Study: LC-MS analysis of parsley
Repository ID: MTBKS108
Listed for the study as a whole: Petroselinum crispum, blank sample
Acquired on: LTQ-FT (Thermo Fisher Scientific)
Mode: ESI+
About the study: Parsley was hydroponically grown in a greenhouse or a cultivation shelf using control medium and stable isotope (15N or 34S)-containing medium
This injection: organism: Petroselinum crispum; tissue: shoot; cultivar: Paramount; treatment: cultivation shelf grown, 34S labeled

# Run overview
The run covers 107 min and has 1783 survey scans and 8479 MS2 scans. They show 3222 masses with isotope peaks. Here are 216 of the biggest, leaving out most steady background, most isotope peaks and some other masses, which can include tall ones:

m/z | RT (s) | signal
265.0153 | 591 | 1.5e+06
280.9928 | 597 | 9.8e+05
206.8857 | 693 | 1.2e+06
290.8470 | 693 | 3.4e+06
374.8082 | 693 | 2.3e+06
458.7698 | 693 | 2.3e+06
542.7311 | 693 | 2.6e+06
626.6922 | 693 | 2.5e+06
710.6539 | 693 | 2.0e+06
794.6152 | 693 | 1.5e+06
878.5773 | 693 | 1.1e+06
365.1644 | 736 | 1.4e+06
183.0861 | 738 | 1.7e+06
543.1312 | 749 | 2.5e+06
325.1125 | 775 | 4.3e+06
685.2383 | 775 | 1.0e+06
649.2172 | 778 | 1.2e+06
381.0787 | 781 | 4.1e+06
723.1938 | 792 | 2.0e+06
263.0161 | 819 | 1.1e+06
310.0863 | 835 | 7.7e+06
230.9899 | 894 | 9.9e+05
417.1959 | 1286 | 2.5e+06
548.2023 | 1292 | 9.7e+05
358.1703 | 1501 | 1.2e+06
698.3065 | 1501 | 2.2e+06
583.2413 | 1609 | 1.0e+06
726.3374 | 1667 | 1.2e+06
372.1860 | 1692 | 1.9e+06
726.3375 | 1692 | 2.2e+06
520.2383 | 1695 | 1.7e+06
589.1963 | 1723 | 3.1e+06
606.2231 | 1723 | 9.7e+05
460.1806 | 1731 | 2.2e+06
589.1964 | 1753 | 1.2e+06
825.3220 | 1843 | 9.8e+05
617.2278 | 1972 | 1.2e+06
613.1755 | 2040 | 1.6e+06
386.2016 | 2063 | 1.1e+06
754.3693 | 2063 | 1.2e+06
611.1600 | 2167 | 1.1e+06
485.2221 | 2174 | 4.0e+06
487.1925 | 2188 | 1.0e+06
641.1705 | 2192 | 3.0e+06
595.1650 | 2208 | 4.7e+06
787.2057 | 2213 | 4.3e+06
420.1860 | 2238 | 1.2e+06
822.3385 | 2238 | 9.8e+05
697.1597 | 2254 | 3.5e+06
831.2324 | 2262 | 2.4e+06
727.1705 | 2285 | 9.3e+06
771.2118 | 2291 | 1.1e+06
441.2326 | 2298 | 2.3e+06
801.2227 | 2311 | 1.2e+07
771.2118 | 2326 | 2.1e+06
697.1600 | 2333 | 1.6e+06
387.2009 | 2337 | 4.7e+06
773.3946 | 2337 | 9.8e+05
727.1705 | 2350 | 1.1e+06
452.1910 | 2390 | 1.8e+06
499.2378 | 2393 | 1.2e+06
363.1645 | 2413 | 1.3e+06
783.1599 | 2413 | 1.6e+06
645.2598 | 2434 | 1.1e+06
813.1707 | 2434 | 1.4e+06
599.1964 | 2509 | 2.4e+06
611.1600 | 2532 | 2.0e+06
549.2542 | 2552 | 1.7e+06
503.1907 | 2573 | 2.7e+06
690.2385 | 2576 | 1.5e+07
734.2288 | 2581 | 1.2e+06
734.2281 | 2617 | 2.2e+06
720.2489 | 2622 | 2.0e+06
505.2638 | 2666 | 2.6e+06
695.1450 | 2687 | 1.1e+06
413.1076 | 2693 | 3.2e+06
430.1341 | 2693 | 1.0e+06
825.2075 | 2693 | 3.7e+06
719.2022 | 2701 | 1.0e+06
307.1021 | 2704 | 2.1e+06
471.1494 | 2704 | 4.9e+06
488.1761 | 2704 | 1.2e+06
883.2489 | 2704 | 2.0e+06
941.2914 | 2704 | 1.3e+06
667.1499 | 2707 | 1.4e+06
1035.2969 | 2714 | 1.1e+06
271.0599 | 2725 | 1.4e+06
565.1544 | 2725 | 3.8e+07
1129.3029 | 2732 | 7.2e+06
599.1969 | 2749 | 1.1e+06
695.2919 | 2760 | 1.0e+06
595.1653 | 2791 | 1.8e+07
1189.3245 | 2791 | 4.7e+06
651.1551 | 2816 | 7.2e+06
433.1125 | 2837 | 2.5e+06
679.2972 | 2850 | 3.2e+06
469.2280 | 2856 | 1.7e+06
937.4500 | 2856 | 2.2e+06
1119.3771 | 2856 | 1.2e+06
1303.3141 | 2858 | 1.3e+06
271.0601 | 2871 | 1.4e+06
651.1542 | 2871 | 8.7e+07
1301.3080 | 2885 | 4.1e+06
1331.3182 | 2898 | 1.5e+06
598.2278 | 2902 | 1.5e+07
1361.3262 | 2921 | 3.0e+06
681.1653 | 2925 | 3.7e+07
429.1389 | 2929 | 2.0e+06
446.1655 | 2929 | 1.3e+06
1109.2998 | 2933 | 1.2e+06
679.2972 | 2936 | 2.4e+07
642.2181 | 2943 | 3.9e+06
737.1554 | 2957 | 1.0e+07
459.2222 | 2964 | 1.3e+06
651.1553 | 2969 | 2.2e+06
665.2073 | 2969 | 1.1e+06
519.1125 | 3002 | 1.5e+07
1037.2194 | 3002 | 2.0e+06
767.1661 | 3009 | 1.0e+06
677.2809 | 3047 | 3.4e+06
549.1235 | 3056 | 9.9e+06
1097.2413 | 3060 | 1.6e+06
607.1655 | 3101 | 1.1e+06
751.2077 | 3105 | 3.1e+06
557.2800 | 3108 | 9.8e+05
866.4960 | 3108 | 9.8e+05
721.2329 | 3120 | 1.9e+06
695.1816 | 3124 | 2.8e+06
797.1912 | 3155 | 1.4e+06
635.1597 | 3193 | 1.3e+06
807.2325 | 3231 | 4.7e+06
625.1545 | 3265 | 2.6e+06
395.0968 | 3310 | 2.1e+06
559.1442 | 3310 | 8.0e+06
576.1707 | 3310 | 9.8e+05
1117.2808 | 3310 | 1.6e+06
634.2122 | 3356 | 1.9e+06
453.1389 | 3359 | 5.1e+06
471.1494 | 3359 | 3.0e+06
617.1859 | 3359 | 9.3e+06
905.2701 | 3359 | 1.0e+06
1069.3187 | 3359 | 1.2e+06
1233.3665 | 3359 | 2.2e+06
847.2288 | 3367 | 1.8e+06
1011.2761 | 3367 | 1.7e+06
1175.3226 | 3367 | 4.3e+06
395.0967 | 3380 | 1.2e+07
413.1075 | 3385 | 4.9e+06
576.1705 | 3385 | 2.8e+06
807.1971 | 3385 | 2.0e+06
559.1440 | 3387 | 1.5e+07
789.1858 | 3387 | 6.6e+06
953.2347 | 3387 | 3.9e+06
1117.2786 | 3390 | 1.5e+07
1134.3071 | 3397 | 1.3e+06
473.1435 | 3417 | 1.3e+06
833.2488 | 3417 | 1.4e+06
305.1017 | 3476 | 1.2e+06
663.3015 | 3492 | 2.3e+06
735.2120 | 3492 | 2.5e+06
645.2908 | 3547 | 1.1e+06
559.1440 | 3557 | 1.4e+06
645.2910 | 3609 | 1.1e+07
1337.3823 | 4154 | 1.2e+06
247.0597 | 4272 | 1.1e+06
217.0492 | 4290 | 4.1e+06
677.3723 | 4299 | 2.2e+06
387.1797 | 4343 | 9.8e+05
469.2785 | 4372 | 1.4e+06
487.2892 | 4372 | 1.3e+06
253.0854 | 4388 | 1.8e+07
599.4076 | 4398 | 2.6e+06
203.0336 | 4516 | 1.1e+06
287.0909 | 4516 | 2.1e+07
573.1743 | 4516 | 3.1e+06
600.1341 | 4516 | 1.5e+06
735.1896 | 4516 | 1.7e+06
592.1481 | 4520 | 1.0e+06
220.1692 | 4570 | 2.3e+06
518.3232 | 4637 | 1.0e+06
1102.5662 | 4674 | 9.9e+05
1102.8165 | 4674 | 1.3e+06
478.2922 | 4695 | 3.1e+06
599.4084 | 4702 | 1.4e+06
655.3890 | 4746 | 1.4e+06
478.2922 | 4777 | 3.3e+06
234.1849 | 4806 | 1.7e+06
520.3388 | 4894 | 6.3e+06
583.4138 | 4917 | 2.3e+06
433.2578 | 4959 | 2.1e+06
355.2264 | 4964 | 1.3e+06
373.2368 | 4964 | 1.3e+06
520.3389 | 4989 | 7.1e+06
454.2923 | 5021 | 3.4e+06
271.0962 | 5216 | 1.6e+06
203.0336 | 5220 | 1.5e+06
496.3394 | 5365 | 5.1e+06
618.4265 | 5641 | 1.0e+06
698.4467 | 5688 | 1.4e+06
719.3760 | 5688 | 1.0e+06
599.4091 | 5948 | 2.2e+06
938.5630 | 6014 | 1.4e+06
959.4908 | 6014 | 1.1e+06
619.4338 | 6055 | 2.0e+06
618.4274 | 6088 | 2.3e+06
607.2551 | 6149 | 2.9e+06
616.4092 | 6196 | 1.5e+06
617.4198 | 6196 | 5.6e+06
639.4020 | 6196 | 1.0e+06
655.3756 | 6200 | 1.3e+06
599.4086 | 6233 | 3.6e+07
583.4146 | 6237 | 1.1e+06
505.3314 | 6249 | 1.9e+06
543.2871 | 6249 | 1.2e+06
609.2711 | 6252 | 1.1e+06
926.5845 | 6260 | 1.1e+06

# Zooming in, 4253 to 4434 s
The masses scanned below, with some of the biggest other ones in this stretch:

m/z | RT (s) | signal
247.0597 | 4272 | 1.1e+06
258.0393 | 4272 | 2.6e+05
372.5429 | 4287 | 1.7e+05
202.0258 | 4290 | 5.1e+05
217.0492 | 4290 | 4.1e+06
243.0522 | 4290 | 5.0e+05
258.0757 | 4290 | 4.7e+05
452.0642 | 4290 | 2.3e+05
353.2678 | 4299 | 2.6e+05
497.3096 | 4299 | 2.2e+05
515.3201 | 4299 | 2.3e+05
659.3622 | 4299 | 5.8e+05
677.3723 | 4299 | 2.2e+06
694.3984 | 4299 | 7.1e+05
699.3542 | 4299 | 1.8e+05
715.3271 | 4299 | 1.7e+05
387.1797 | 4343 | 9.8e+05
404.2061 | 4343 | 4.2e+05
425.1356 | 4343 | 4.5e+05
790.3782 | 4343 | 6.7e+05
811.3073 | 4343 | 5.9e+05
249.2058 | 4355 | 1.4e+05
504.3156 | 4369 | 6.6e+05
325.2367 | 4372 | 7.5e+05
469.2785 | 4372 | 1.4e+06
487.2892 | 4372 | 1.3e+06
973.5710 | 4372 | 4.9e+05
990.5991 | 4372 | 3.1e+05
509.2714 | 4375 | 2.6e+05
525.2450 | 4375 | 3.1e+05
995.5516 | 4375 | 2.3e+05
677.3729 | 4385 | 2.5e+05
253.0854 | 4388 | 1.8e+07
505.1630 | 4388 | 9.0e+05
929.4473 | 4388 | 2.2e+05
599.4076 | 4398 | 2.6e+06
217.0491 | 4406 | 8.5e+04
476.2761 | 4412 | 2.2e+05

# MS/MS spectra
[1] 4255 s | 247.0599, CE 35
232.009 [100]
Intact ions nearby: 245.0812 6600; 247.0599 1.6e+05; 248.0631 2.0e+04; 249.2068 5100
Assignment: Ion formula probably C13H11O5+. Much of the strong signal is not assigned to this ion.

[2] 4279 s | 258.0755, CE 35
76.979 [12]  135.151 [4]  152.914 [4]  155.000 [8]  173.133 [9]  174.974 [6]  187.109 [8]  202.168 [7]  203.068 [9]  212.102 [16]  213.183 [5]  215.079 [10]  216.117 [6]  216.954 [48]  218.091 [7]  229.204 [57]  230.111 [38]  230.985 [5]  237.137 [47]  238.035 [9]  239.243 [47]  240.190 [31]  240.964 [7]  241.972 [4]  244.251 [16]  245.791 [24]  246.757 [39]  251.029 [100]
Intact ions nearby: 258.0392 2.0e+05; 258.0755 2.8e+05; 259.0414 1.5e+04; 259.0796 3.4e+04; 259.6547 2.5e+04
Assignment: Ion formula probably C14H12NO4+. Another ion of the same compound would help confirm this. Much of the strong signal is not assigned to this ion.

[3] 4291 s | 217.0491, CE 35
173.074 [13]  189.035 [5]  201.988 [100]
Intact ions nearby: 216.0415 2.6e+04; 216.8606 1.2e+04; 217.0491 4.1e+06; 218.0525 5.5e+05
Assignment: Ion formula probably C12H9O4+. A better scan would help confirm this. Much of the strong signal is not assigned to this ion.

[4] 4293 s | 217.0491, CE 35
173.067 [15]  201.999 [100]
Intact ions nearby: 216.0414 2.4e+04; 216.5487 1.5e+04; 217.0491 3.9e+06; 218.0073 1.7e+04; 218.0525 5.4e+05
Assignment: Ion formula probably C12H9O4+. A better scan would help confirm this. Much of the strong signal is not assigned to this ion.

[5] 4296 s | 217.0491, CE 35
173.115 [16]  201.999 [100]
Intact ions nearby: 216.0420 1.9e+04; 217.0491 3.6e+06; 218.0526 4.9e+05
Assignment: Ion formula probably C12H9O4+. A better scan would help confirm this. Much of the strong signal is not assigned to this ion.

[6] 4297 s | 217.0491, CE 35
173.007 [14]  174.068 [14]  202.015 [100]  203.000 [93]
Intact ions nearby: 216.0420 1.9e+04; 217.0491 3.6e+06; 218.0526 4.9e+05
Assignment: Ion formula probably C12H9O4+. A better scan would help confirm this. Much of the strong signal is not assigned to this ion.

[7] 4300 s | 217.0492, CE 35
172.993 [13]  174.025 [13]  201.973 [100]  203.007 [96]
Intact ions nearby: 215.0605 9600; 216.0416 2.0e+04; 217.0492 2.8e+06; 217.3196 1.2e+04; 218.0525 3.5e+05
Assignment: Ion formula probably C12H9O4+. A better scan would help confirm this. Much of the strong signal is not assigned to this ion.

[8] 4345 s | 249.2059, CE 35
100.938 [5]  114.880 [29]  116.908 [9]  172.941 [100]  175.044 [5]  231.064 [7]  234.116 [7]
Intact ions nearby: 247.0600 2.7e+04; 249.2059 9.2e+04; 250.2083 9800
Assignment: Likely inorganic or metal-containing ion. A better scan would help confirm this. (p = 0.78)

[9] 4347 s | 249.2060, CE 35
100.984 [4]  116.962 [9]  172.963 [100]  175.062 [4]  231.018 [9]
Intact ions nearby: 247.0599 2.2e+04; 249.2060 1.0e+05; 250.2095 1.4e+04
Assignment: Likely inorganic or metal-containing ion. A better scan would help confirm this. (p = 0.78)

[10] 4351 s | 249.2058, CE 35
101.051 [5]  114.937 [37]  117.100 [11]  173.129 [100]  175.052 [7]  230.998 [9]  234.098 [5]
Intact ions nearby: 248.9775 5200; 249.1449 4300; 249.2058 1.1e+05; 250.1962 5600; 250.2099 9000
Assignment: Likely inorganic or metal-containing ion. A better scan would help confirm this. (p = 0.78)

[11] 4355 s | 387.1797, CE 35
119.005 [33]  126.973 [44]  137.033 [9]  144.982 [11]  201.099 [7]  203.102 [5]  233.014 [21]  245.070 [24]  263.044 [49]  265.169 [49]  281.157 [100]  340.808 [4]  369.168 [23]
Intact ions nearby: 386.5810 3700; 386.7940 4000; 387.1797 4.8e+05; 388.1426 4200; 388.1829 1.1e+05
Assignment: Ion formula probably C22H27O6+. Much of the strong signal is not assigned to this ion.

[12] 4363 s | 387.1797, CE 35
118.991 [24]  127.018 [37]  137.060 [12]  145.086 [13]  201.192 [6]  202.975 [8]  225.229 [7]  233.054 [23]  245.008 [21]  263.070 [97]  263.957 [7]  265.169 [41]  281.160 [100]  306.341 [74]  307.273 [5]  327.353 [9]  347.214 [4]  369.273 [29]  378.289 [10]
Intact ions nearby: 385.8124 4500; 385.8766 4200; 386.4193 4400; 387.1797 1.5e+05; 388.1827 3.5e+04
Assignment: No confident formula. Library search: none.

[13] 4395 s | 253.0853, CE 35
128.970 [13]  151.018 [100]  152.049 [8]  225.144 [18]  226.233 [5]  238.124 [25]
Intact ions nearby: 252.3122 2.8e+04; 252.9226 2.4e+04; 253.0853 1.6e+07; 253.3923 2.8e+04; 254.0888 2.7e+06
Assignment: Candidate ion formulas, none certain: C16H13O3+ 0.11. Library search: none.

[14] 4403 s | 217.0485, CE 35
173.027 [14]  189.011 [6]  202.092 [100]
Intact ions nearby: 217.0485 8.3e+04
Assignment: Ion formula probably C12H9O4+. A better scan would help confirm this. Much of the strong signal is not assigned to this ion.

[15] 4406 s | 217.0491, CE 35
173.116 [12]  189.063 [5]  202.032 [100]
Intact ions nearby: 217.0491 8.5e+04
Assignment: Ion formula probably C12H9O4+. A better scan would help confirm this. Much of the strong signal is not assigned to this ion.

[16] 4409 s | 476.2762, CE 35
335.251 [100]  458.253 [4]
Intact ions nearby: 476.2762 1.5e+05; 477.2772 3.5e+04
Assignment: Ion formula probably C23H43NO7P+. (p = 0.65)

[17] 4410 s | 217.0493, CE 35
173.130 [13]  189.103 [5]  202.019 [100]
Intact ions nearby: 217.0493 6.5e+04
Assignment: Ion formula probably C12H9O4+. A better scan would help confirm this. Much of the strong signal is not assigned to this ion.

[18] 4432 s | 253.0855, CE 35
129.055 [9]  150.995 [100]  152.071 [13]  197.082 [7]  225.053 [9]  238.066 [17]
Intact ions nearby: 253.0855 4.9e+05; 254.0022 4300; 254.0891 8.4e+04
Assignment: No confident formula. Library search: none.

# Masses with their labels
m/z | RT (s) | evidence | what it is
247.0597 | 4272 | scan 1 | tentatively C13H11O5+ (the spectrum may be mixed)
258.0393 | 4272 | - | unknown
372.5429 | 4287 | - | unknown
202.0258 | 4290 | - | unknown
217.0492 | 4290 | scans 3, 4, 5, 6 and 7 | tentatively C12H9O4+ (the spectrum may be mixed)
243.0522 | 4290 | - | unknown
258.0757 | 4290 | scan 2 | tentatively C14H12NO4+ (the spectrum may be mixed)
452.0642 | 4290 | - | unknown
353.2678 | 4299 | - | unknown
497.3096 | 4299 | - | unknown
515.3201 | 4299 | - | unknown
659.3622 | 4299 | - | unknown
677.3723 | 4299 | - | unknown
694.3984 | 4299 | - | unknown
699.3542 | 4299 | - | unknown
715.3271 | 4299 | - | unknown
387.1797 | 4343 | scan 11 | tentatively C22H27O6+ (the spectrum may be mixed), which with 404.2061, 425.1356, 790.3782 and 811.3073 fits [M+H]+ of C22H26O6
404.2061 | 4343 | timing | probably [M+NH4]+ of the molecule that gives 387.1797 (tentatively C22H26O6)
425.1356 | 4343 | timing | probably [M+K]+ of the molecule that gives 387.1797 (tentatively C22H26O6)
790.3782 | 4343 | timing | probably [2M+NH4]+ of the molecule that gives 387.1797 (tentatively C22H26O6)
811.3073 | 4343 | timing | probably [2M+K]+ of the molecule that gives 387.1797 (tentatively C22H26O6)
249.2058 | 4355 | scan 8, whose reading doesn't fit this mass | unknown
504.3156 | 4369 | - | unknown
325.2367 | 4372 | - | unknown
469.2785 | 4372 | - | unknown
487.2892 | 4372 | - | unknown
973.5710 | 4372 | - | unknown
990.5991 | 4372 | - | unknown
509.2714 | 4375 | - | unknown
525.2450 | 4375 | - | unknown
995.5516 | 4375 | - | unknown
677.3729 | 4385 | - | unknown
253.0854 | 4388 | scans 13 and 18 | unknown
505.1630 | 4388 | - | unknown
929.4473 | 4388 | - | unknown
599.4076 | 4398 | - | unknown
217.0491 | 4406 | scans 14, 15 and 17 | tentatively C12H9O4+ (the spectrum may be mixed)
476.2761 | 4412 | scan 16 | tentatively C23H43NO7P+

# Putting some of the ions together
- At 4343 s, 5 masses probably come from one molecule, C22H26O6: 387.1797 [M+H]+, 404.2061 [M+NH4]+, 425.1356 [M+K]+, 790.3782 [2M+NH4]+ and 811.3073 [2M+K]+.